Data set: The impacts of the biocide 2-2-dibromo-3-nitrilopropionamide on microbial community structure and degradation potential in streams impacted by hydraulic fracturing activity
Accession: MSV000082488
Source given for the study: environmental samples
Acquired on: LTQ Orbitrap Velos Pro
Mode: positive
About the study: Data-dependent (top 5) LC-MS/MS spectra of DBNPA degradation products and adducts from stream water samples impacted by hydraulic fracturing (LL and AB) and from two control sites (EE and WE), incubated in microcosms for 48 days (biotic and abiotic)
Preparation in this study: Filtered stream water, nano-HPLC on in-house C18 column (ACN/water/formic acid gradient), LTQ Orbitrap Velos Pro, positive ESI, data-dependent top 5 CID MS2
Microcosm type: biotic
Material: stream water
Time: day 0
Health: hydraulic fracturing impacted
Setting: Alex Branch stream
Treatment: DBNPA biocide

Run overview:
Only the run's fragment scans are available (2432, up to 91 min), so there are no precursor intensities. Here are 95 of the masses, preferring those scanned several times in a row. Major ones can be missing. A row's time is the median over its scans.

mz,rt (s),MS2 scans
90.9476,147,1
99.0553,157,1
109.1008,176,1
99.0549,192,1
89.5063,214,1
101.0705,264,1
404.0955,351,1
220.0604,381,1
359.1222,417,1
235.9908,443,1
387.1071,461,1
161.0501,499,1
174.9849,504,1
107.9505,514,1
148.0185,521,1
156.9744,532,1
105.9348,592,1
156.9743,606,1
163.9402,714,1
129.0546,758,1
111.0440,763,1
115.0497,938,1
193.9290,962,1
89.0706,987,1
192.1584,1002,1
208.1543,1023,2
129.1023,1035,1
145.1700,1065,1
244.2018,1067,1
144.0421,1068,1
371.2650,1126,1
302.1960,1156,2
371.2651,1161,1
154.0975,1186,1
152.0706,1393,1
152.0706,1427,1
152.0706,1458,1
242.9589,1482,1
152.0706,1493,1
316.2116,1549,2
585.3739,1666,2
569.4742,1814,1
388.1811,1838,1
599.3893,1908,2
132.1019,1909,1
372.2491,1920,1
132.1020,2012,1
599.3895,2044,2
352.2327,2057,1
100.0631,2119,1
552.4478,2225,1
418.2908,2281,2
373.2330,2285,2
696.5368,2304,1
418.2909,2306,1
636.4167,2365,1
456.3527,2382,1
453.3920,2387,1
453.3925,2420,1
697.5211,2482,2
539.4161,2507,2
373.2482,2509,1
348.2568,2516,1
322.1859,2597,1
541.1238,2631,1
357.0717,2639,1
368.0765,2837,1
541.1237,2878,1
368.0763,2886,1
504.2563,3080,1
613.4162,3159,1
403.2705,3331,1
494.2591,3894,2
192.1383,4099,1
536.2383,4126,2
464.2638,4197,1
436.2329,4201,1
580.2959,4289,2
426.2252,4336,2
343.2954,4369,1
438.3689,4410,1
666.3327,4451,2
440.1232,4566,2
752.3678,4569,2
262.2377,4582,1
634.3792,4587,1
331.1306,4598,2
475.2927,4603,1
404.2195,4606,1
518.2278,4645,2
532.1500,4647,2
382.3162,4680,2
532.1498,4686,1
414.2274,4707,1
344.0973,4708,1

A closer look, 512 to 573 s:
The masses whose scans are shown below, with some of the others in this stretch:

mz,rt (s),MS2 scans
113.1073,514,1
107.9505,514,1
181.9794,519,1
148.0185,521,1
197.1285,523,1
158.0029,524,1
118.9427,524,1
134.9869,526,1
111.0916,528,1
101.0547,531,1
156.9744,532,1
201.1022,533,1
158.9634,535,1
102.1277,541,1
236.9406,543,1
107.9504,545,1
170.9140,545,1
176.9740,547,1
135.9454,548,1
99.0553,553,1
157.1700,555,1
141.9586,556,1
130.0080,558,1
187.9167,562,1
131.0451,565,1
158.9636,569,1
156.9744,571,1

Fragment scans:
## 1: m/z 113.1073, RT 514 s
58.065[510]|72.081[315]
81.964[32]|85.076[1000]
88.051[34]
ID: Ion formula C6H13N2+; adduct and structure open. Estimated probability 1.00.
Assigned peaks: 58.065 C3H8N+ (C3H5N lost); 72.081 C4H10N+ (C2H3N lost); 85.076 C4H9N2+ (C2H4 lost)

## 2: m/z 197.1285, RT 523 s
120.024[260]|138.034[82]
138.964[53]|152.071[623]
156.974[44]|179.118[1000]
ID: C10H17N2O2+; most likely C10H16N2O2 as [M+H]+. No structure assigned. Estimated probability 0.90.
Assigned peaks: 152.071 C8H10NO2+ (C2H7N lost); 179.118 C10H15N2O+ (H2O lost)

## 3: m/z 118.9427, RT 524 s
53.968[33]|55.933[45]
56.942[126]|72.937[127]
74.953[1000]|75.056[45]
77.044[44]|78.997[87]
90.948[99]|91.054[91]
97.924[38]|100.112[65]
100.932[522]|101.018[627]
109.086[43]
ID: Reads as inorganic or metal-containing ion. Estimated probability 0.80.

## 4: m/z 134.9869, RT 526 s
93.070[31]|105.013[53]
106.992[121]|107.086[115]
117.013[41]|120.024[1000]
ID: Precursor loses CO to 106.992. No formula scored well. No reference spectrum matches.

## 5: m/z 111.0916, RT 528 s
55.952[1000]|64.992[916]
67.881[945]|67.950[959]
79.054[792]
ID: Tentative composition C6H11N2+. Some main peaks are unassigned, so the spectrum may be mixed.

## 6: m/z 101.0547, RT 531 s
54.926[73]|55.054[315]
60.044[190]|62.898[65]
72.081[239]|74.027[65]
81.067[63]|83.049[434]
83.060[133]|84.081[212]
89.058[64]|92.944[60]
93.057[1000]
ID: No formula scored well. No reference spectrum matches.

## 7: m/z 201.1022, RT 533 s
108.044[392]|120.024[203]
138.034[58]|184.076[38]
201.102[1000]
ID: 4,4`-Oxydianiline, Nc1ccc(Oc2ccc(N)cc2)cc1; C12H12N2O, [M+H]+. No standard was run. Estimated probability 0.93.
Candidates for C12H12N2O [M+H]+, with the chance of each: 4,4`-Oxydianiline, Nc1ccc(Oc2ccc(N)cc2)cc1, p=0.93; other, p=0.07
Assigned peaks: 108.044 C6H6NO+ (piece *Oc1ccc(N)cc1); 184.076 C12H10NO+ (NH3 lost); 201.102 C12H13N2O+ precursor

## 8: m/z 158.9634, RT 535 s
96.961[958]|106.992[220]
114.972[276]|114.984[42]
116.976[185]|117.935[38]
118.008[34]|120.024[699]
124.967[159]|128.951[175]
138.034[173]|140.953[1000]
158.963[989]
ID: Reads as salt cluster ion. Estimated probability 0.80.

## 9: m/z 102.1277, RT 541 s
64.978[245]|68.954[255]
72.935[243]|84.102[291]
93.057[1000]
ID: Tentative composition C6H16N+. Some main peaks are unassigned, so the spectrum may be mixed.

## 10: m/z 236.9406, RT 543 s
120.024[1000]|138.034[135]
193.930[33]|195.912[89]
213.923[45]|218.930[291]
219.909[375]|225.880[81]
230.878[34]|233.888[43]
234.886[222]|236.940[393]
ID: Reads as inorganic or metal-containing ion. Estimated probability 0.80.

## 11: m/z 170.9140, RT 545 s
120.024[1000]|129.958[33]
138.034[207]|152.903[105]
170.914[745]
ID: Reads as inorganic or metal-containing ion. This scan alone may not settle the call. Estimated probability 0.78.

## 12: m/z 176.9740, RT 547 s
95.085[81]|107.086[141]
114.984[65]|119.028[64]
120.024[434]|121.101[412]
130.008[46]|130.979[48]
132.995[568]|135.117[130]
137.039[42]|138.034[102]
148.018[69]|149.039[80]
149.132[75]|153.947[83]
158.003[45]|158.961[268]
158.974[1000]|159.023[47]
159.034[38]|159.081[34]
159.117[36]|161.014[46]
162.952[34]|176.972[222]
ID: No formula scored well. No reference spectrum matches.

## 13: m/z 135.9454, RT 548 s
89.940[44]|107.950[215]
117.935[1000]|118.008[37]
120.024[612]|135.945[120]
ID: Reads as inorganic or metal-containing ion. Estimated probability 0.80.

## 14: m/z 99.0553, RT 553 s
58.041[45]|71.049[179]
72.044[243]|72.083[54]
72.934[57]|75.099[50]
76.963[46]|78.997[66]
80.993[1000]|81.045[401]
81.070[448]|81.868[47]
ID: C4H7N2O+; most likely C4H6N2O as [M+H]+. No structure assigned. Some main peaks are unassigned, so the spectrum may be mixed.

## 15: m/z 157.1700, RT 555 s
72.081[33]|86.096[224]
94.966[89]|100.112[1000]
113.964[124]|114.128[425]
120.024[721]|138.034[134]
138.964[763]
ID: Tentative composition C9H21N2+. This spectrum alone may not be enough to confirm it.

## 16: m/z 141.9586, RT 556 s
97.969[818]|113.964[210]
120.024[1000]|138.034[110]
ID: Precursor loses CO to 113.964, CO2 to 97.969. No formula scored well. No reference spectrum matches.

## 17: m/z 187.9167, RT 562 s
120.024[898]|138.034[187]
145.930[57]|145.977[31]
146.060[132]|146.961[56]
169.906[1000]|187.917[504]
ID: Reads as inorganic or metal-containing ion. Estimated probability 0.80.

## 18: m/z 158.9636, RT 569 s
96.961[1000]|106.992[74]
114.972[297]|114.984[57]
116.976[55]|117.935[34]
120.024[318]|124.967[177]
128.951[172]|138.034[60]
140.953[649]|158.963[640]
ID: Reads as salt cluster ion. Estimated probability 0.80.

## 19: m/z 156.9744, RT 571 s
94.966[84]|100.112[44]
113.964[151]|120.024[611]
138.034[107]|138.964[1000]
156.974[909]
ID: Reads as inorganic or metal-containing ion. This scan alone may not settle the call. Estimated probability 0.78.

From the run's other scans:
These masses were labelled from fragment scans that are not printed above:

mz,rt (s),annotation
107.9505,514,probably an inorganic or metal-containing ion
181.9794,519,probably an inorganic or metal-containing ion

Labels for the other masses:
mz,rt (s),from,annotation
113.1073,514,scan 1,C6H13N2+
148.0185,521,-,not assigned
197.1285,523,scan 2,probably C10H16N2O2 [M+H]+
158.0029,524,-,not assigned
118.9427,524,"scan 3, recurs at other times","probably an inorganic or metal-containing ion (perhaps background, or a peak's tail)"
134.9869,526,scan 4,not assigned
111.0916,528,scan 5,tentatively C6H11N2+ (the spectrum may be mixed)
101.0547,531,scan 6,not assigned
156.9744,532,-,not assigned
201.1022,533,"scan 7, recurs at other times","4,4`-Oxydianiline, C12H12N2O [M+H]+, usually a lab contaminant (perhaps background, or a peak's tail)"
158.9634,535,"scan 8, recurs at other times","probably a salt cluster ion (perhaps background, or a peak's tail)"
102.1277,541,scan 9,tentatively C6H16N+ (the spectrum may be mixed)
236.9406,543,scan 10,probably an inorganic or metal-containing ion
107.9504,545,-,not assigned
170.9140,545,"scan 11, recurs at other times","probably an inorganic or metal-containing ion (perhaps background, or a peak's tail)"
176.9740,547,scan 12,not assigned
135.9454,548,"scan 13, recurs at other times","probably an inorganic or metal-containing ion (perhaps background, or a peak's tail)"
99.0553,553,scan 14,probably C4H6N2O [M+H]+ (the spectrum may be mixed)
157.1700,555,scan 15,tentatively C9H21N2+
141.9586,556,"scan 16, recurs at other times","not assigned (perhaps background, or a peak's tail)"
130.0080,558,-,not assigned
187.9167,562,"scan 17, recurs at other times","probably an inorganic or metal-containing ion (perhaps background, or a peak's tail)"
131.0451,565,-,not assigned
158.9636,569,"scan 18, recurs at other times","probably a salt cluster ion (perhaps background, or a peak's tail)"
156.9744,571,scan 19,probably an inorganic or metal-containing ion